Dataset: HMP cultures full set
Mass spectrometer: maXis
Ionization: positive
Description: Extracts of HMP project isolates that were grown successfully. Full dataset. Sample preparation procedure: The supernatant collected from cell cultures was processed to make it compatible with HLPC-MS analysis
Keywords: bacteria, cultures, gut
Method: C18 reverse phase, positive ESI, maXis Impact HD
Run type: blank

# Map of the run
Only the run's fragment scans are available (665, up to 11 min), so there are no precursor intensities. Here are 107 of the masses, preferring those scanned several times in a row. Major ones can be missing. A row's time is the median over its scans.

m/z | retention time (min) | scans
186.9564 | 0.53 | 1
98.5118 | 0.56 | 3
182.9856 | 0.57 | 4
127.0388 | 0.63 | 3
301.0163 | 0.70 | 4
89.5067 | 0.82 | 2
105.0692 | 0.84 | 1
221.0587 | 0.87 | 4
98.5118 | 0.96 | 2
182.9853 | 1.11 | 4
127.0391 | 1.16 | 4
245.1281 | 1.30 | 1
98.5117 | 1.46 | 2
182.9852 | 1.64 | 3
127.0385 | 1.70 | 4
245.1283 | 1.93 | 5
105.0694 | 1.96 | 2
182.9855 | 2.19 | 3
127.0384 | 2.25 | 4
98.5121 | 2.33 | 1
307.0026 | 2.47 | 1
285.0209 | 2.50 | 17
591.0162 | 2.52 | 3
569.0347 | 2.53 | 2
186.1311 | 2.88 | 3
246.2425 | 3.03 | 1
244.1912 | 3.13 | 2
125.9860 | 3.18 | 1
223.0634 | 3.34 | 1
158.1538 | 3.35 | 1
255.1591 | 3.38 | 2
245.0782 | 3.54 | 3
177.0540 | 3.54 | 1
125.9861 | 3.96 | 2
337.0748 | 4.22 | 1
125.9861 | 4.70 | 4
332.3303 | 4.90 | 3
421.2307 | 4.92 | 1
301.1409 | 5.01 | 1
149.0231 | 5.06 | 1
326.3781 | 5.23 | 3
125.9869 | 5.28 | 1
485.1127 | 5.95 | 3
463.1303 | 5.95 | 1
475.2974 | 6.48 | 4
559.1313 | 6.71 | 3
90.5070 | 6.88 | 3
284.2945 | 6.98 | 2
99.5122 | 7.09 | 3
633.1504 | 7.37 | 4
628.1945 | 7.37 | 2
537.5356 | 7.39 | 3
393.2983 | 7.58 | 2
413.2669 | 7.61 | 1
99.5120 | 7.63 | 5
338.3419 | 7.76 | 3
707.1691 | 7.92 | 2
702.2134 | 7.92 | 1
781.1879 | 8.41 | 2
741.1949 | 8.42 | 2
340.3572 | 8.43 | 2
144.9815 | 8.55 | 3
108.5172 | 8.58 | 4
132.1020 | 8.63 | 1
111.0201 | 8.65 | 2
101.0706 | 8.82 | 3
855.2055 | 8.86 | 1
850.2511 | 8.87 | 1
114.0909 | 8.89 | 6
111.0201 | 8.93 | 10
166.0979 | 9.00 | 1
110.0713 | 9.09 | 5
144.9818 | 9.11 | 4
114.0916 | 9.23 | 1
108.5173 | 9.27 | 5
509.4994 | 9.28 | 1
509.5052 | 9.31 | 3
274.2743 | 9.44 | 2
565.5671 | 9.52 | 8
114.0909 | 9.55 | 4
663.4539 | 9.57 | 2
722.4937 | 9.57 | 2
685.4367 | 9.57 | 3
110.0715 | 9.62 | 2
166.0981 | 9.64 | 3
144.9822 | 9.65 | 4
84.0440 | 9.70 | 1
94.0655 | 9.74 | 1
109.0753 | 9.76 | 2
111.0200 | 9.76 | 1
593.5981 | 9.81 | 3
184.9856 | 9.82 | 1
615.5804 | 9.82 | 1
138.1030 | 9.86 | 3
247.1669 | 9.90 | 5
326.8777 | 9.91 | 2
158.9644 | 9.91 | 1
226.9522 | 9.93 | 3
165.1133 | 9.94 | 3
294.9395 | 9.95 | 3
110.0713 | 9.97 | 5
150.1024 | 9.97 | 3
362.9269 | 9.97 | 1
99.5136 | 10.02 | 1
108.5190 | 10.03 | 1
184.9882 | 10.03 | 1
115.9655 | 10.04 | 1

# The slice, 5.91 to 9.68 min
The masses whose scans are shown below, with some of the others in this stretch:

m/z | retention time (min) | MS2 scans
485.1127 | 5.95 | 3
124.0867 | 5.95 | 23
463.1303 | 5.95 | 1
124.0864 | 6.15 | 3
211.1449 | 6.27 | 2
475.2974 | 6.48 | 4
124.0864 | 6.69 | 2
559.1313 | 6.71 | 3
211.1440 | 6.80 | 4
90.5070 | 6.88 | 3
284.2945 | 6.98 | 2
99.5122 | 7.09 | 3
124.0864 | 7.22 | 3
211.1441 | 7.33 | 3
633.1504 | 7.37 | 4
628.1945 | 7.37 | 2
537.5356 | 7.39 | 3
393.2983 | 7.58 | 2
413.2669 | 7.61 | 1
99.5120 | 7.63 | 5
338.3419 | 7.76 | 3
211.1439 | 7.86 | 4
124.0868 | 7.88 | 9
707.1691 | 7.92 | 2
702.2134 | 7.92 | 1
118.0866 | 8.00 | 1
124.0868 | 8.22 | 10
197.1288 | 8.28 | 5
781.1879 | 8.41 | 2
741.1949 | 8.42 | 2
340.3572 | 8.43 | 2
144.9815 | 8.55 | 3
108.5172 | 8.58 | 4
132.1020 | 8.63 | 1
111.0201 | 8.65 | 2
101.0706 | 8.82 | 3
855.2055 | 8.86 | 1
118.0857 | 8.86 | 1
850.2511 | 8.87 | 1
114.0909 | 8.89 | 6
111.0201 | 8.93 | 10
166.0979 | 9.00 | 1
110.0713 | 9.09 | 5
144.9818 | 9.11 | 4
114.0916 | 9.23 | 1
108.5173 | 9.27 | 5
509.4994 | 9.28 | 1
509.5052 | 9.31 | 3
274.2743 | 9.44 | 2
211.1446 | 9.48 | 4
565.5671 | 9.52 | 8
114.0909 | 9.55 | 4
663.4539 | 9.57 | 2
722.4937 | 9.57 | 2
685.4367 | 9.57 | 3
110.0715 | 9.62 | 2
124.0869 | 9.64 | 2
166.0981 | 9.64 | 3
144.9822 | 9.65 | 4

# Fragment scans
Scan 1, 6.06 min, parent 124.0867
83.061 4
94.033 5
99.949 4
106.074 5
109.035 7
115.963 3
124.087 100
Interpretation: The ion is C6H10N3+. This scan alone may not settle the call.

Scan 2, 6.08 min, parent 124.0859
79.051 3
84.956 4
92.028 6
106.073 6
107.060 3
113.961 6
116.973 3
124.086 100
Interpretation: Best ion formula, uncertain: C6H10N3+. This scan alone may not settle the call.

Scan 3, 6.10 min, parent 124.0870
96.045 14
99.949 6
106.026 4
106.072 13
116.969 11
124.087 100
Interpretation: Best ion formula, uncertain: C6H10N3+.

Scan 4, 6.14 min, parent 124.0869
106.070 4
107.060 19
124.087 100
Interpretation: Ion C6H10N3+, likely [M+H]+ of C6H9N3; structure open. This scan alone may not settle the call. (p = 0.87).
Peak formulas, by exact mass:
- 124.087 precursor
- 107.060 C6H7N2+ (NH3 lost)
Chance of each structure for C6H9N3 [M+H]+:
- 2-amino-4,6-dimethylpyrimidine, Cc1cc(C)nc(N)n1: 34%
- benzene-1,3,5-triamine, Nc1cc(N)cc(N)c1: 11%
- 2,5-dimethylpyrimidin-4-amine, Cc1ncc(C)c(N)n1: 6%
- other: 49%

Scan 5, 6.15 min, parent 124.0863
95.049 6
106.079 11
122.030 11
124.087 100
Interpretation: The ion is C6H10N3+. This scan alone may not settle the call.

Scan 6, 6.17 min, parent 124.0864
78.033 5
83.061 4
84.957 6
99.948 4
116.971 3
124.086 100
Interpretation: The ion is C6H10N3+. This scan alone may not settle the call.

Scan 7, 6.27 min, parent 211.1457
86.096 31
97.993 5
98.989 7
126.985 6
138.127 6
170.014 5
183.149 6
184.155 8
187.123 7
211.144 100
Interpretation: Tentatively Cyclo(proline-leucine), CC(C)CC1NC(=O)C2CCCN2C1=O or a related isomer (C11H18N2O2, [M+H]+). (p = 0.57). Likely class: Carboxylic acids and derivatives. This scan alone may not settle the call.
Peak formulas, by exact mass:
- 211.144 precursor
- 183.149 C10H19N2O+ (CO lost)
- 138.127 C9H16N+ (C2H3NO2 lost)
- 86.096 C5H12N+ (C6H7NO2 lost)
Chance of each structure for C11H18N2O2 [M+H]+:
- Cyclo(proline-leucine), CC(C)CC1NC(=O)C2CCCN2C1=O: 26%
- CCCCC1NC(=O)C2CCCN2C1=O: 4%
- other: 70%

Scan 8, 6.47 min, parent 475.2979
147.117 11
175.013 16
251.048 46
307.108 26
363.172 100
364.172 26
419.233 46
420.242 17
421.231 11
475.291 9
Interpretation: Best ion formula, uncertain: C28H44O4P+. (p = 0.54). Likely class: Organic phosphoric acids and derivatives.
Peak formulas, by exact mass:
- 475.291 precursor
- 420.242 C24H37O4P+•
- 419.233 C24H36O4P+ (C4H8 lost)
- 363.172 C20H28O4P+ (C8H16 lost)
- 307.108 C16H20O4P+ (C12H24 lost)
- 147.117 C11H15+
Chance of each structure for C28H43O4P [M+H]+:
- CC(C)(C)CC(C)(C)c1ccc(OP(=O)(O)Oc2ccc(C(C)(C)CC(C)(C)C)cc2)cc1: 20%
- bis(2,4-ditert-butylphenyl) hydrogen phosphate, CC(C)(C)c1ccc(OP(=O)(O)Oc2ccc(C(C)(C)C)cc2C(C)(C)C)c(C(C)(C)C)c1: 5%
- bis(4-octylphenyl) hydrogen phosphate, CCCCCCCCc1ccc(OP(=O)(O)Oc2ccc(CCCCCCCC)cc2)cc1: 5%
- 2-hexyldecyl diphenyl phosphate, CCCCCCCCC(CCCCCC)COP(=O)(Oc1ccccc1)Oc1ccccc1: 4%
- other: 66%

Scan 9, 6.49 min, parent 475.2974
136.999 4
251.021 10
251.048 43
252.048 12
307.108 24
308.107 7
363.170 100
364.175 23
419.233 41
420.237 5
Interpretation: Ion C28H44O4P+, likely [M+H]+ of C28H43O4P; structure open. (p = 0.87). Likely class: Organic phosphoric acids and derivatives.
Peak formulas, by exact mass:
- 419.233 C24H36O4P+ (C4H8 lost)
- 363.170 C20H28O4P+ (C8H16 lost)
- 307.108 C16H20O4P+ (C12H24 lost)
- 136.999 C3H6O4P+

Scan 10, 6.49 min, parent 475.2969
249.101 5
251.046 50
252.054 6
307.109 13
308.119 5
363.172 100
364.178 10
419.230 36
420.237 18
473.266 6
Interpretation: Ion C28H44O4P+, likely [M+H]+ of C28H43O4P; structure open. (p = 0.80). Likely class: Organic phosphoric acids and derivatives.
Peak formulas, by exact mass:
- 419.230 C24H36O4P+ (C4H8 lost)
- 363.172 C20H28O4P+ (C8H16 lost)
- 307.109 C16H20O4P+ (C12H24 lost)
- 251.046 C12H12O4P+
Chance of each structure for C28H43O4P [M+H]+:
- CC(C)(C)CC(C)(C)c1ccc(OP(=O)(O)Oc2ccc(C(C)(C)CC(C)(C)C)cc2)cc1: 34%
- bis(4-tert-butylphenyl) 2-ethylhexyl phosphate, CCCCC(CC)COP(=O)(Oc1ccc(C(C)(C)C)cc1)Oc1ccc(C(C)(C)C)cc1: 16%
- bis(2,4-ditert-butylphenyl) hydrogen phosphate, CC(C)(C)c1ccc(OP(=O)(O)Oc2ccc(C(C)(C)C)cc2C(C)(C)C)c(C(C)(C)C)c1: 4%
- other: 46%

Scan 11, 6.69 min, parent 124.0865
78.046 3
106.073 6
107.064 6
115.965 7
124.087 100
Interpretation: Best ion formula, uncertain: C6H10N3+.

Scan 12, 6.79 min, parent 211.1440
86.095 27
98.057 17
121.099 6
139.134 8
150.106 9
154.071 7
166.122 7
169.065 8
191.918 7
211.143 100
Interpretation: Ion C11H19N2O2+, likely [M+H]+ of C11H18N2O2; structure open.

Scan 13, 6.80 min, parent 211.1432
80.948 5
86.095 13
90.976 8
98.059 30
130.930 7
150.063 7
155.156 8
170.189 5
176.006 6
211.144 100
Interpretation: Best ion formula, uncertain: C11H19N2O2+.

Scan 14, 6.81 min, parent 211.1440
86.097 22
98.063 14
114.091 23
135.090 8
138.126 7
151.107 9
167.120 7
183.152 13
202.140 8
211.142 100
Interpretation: By mass alone: 86.097 C5H12N+. Possible markers: 86.097 (leucine or isoleucine immonium). No confident formula. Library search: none.

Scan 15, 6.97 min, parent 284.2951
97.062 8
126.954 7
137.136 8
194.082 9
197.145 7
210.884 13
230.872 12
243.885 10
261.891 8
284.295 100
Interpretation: Best ion formula, uncertain: C18H38NO+.

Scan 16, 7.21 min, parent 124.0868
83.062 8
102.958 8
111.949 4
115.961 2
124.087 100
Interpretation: Best ion formula, uncertain: C6H10N3+. This scan alone may not settle the call.

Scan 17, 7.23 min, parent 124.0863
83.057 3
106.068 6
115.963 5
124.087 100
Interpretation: The ion is C6H10N3+. This scan alone may not settle the call.

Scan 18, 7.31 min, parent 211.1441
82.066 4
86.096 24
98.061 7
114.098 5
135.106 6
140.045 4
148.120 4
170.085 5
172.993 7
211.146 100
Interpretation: By mass alone: 86.096 C5H12N+, 82.066 C5H8N+. Possible markers: 86.096 (leucine or isoleucine immonium). Formula candidates: C11H19N2O2+ 0.18. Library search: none.

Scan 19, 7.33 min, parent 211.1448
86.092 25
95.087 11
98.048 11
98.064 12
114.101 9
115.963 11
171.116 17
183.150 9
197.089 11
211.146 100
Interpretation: Precursor loses CO to 183.150. No confident formula. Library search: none.

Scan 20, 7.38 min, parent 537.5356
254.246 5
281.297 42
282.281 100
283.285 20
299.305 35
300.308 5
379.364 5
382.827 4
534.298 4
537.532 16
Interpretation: The ion is C34H69N2O2+. This scan alone may not settle the call.

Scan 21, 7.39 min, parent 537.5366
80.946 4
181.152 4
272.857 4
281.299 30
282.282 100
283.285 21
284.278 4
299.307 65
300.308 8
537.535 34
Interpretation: The ion is C34H69N2O2+. This scan alone may not settle the call. Some main peaks are unassigned, so the spectrum may be mixed.

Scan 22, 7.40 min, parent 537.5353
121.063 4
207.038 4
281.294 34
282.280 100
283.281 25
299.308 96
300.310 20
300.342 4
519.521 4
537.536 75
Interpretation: The ion is C34H69N2O2+. This scan alone may not settle the call.

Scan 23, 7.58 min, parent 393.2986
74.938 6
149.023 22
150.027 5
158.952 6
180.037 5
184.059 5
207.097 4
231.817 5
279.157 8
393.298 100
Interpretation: Best ion formula, uncertain: C22H42NaO4+. This scan alone may not settle the call.

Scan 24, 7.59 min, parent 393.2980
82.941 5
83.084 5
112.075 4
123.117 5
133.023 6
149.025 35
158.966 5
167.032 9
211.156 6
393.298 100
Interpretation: Best ion formula, uncertain: C22H42NaO4+. This scan alone may not settle the call.

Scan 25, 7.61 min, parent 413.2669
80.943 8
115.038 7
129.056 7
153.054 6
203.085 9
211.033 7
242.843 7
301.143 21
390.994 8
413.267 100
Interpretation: The ion is C24H38NaO4+. This scan alone may not settle the call.

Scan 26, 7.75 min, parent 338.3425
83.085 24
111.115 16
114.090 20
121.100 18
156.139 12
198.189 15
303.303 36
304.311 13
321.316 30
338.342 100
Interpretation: Tentatively the lipid FA 22:1 amide (C22H43NO, [M+H]+). (p = 0.60).
Peak formulas, by exact mass:
- 338.342 precursor
- 321.316 C22H41O+ (NH3 lost)
- 303.303 C22H39+ (H2O + NH3 lost)
- 156.139 C9H18NO+ (C13H26 lost)
- 121.100 C9H13+
- 114.090 C6H12NO+
- 111.115 C8H15+
- 83.085 C6H11+

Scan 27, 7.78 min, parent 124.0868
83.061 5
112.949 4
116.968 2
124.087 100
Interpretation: The ion is C6H10N3+.

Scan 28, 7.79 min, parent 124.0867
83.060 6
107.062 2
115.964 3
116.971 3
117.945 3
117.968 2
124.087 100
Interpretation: The ion is C6H10N3+. This scan alone may not settle the call.

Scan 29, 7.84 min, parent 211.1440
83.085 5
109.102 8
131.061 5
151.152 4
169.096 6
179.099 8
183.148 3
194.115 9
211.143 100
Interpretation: Ion C11H19N2O2+, likely [M+H]+ of C11H18N2O2; structure open. (p = 0.92).
Peak formulas, by exact mass:
- 211.143 precursor
- 183.148 C10H19N2O+ (CO lost)
- 169.096 C8H13N2O2+ (C3H6 lost)
- 131.061 C8H7N2+
- 109.102 C8H13+ (C3H6N2O2 lost)
- 83.085 C6H11+ (C5H8N2O2 lost)
Chance of each structure for C11H18N2O2 [M+H]+:
- 5-hex-2-en-2-yl-5-methyl-1,3-diazinane-2,4-dione, CCCC=C(C)C1(C)CNC(=O)NC1=O: 6%
- 5-ethyl-5-pent-2-en-2-yl-1,3-diazinane-2,4-dione, CCC=C(C)C1(CC)CNC(=O)NC1=O: 4%
- 7,7,9-trimethyl-1,3-diazaspiro[4.5]decane-2,4-dione, CC1CC(C)(C)CC2(C1)NC(=O)NC2=O: 3%
- other: 87%

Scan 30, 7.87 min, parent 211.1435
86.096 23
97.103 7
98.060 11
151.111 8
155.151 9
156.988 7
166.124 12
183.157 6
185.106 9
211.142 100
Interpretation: Ion C11H19N2O2+, likely [M+H]+ of C11H18N2O2; structure open.

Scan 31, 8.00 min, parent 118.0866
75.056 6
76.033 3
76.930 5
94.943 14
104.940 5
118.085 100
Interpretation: The ion is C5H12NO2+. This scan alone may not settle the call.

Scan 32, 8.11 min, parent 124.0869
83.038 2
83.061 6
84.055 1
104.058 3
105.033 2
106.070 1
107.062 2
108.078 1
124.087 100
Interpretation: The ion is C6H10N3+.

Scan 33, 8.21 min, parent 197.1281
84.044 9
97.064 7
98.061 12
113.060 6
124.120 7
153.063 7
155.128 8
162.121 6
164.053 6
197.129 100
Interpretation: Ion C10H17N2O2+, likely [M+H]+ of C10H16N2O2; structure open.

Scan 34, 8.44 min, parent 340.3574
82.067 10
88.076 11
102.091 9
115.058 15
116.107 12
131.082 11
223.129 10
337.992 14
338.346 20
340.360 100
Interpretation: By mass alone: 88.076 C4H10NO+. No confident formula. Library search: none.

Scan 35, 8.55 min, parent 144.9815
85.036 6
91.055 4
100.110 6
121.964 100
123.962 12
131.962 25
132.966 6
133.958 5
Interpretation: Likely inorganic or metal-containing ion. (p = 0.80)

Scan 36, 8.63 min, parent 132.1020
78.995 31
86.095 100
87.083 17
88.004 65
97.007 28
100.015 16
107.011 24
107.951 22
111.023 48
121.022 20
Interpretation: Ion C6H14NO2+, likely [M+H]+ of C6H13NO2; structure open. Some main peaks are unassigned, so the spectrum may be mixed.

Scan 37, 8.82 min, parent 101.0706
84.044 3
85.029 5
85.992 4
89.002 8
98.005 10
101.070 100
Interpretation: Best ion formula, uncertain: C4H9N2O+. This scan alone may not settle the call.

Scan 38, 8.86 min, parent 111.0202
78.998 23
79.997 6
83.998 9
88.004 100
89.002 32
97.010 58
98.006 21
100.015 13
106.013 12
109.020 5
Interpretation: Best ion formula, uncertain: C2H8O3P+. This scan alone may not settle the call. Some main peaks are unassigned, so the spectrum may be mixed.

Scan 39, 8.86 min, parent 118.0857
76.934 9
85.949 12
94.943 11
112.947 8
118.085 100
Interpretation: The ion is C5H12NO2+. This scan alone may not settle the call.

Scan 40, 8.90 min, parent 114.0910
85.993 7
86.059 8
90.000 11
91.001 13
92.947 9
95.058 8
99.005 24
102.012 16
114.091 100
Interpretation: Best ion formula, uncertain: C6H12NO+. This scan alone may not settle the call.

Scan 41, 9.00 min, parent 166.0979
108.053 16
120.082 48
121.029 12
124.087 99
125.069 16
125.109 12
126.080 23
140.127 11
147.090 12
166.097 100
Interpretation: The ion is C8H12N3O+. This scan alone may not settle the call.

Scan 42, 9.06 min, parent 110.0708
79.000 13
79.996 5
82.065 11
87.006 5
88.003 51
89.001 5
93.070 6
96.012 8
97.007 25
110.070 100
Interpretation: The ion is C5H8N3+. This scan alone may not settle the call.

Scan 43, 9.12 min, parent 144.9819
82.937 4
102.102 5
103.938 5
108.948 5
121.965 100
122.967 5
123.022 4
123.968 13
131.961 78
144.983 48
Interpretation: Likely inorganic or metal-containing ion. (p = 0.80)

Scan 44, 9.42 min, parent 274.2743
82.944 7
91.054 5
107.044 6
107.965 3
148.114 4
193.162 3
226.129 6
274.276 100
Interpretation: Best ion formula, uncertain: C16H36NO2+.

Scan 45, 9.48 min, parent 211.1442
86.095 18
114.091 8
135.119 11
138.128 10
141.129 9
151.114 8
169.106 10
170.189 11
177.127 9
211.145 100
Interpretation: Ion C11H19N2O2+, likely [M+H]+ of C11H18N2O2; structure open.

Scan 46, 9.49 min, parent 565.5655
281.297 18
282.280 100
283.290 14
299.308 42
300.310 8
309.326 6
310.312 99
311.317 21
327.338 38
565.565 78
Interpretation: Likely N-[2-(hexadecanoylamino)ethyl]octadecanamide, CCCCCCCCCCCCCCCCCC(=O)NCCNC(=O)CCCCCCCCCCCCCCC or a close isomer (C36H72N2O2, [M+H]+). (p = 0.70).
Peak formulas, by exact mass:
- 565.565 precursor
- 327.338 C20H43N2O+
- 310.312 C20H40NO+
- 309.326 C20H41N2+
- 282.280 C18H36NO+

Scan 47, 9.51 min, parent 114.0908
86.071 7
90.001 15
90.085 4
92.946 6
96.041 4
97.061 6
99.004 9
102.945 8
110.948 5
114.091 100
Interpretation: Best ion formula, uncertain: C6H12NO+. This scan alone may not settle the call.

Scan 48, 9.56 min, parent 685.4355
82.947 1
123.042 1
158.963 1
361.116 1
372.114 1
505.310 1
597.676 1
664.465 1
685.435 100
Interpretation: Best ion formula, uncertain: C42H63NaO4P+. This scan alone may not settle the call.

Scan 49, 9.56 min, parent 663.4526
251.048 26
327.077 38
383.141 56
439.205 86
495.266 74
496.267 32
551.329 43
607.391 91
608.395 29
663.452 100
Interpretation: C42H63O4P, [M+H]+: Tris(2,4-di-tert-butylphenyl)phosphate or an isomer (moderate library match). CC(C)(C)c1cc(C(C)(C)C)ccc1OP(=O)(Oc1ccc(C(C)(C)C)cc1C(C)(C)C)Oc1ccc(C(C)(C)C)cc1C(C)(C)C. Class: Organic phosphoric acids and derivatives.
Peak formulas, by exact mass:
- 607.391 C38H56O4P+ (C4H8 lost)
- 551.329 C34H48O4P+ (C8H16 lost)
- 495.266 C30H40O4P+ (C12H24 lost)
- 439.205 C26H32O4P+
- 383.141 C22H24O4P+
- 327.077 C18H16O4P+

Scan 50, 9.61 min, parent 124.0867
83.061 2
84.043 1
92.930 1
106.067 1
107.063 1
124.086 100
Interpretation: The ion is C6H10N3+.

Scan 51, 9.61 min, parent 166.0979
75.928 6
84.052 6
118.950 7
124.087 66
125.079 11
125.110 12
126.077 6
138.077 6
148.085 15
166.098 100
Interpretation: Ion C8H12N3O+, likely [M+H]+ of C8H11N3O; structure open. This scan alone may not settle the call. (p = 0.78).
Peak formulas, by exact mass:
- 166.098 precursor
- 124.087 C6H10N3+ (C2H2O lost)
Chance of each structure for C8H11N3O [M+H]+:
- N-(2,5-dimethylpyrimidin-4-yl)acetamide, CC(=O)Nc1nc(C)ncc1C (in silico): 7%
- CC(=O)Nc1cnc(C)nc1C (in silico): 3%
- CC(=O)Nc1nc(C)cnc1C (in silico): 3%
- other: 87%

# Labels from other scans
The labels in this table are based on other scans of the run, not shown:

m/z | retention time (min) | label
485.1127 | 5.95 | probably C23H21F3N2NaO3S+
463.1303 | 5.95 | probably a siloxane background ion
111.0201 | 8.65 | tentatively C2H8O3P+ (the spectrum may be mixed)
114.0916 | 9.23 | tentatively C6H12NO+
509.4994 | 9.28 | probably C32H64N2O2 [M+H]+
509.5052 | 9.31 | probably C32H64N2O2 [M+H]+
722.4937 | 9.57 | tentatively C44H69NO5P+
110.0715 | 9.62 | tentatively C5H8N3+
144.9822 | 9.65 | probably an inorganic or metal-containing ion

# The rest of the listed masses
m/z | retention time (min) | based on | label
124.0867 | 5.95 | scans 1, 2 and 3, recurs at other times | probably C6H10N3+ (perhaps background, or a peak's tail)
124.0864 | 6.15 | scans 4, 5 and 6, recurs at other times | probably C6H9N3 [M+H]+ (perhaps background, or a peak's tail)
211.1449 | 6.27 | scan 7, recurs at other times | tentatively Cyclo(proline-leucine) or an isomer, C11H18N2O2 [M+H]+ (perhaps background, or a peak's tail)
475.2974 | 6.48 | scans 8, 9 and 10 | probably C28H43O4P [M+H]+
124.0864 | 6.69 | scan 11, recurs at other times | tentatively C6H10N3+ (perhaps background, or a peak's tail)
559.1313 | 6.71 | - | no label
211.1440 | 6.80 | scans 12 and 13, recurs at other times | probably C11H18N2O2 [M+H]+ (perhaps background, or a peak's tail)
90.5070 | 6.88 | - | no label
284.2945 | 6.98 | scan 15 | tentatively C18H38NO+
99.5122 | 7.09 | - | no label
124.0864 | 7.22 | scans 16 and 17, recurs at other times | tentatively C6H10N3+ (perhaps background, or a peak's tail)
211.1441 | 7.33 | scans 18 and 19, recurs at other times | no label (perhaps background, or a peak's tail)
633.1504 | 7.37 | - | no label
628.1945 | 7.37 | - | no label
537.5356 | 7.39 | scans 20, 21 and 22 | probably C34H69N2O2+
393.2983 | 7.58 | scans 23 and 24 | tentatively C22H42NaO4+
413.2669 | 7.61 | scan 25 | probably C24H38NaO4+
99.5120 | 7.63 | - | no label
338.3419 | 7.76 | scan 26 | tentatively FA 22:1 amide, C22H43NO [M+H]+, usually a lab contaminant
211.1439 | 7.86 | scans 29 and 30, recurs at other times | probably C11H18N2O2 [M+H]+ (perhaps background, or a peak's tail)
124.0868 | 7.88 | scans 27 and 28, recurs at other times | probably C6H10N3+ (perhaps background, or a peak's tail)
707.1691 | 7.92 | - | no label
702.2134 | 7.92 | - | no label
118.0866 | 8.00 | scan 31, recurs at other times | probably C5H12NO2+ (perhaps background, or a peak's tail)
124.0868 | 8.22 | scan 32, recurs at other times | probably C6H10N3+ (perhaps background, or a peak's tail)
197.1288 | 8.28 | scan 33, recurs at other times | probably C10H16N2O2 [M+H]+ (perhaps background, or a peak's tail)
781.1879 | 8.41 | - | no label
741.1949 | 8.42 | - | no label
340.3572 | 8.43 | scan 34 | no label
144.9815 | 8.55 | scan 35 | probably an inorganic or metal-containing ion
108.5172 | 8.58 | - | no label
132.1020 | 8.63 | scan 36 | probably C6H13NO2 [M+H]+ (the spectrum may be mixed)
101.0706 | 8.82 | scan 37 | tentatively C4H9N2O+
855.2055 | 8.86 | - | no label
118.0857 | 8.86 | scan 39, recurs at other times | probably C5H12NO2+ (perhaps background, or a peak's tail)
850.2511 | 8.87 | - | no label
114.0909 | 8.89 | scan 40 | tentatively C6H12NO+
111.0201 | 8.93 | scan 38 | tentatively C2H8O3P+ (the spectrum may be mixed)
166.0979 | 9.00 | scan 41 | probably C8H12N3O+
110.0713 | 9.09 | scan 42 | probably C5H8N3+
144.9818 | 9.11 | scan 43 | probably an inorganic or metal-containing ion
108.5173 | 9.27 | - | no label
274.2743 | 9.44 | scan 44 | tentatively C16H36NO2+
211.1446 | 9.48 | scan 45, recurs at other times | probably C11H18N2O2 [M+H]+ (perhaps background, or a peak's tail)
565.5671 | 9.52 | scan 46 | likely N-[2-(hexadecanoylamino)ethyl]octadecanamide or an isomer, C36H72N2O2 [M+H]+, usually a lab contaminant
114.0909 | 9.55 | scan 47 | tentatively C6H12NO+
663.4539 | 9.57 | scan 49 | tentatively Tris(2,4-di-tert-butylphenyl)phosphate or an isomer, C42H63O4P [M+H]+, usually a lab contaminant
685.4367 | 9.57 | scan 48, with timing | probably [M+Na]+ of the molecule that gives 663.4539 (tentatively Tris(2,4-di-tert-butylphenyl)phosphate or an isomer), usually a lab contaminant
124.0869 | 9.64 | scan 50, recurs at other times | probably C6H10N3+ (perhaps background, or a peak's tail)
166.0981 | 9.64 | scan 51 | probably C8H11N3O [M+H]+

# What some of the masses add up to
- At 9.57 min, 2 masses probably come from one molecule, tentatively Tris(2,4-di-tert-butylphenyl)phosphate or an isomer (C42H63O4P), usually a lab contaminant: 663.4539 [M+H]+ and 685.4367 [M+Na]+.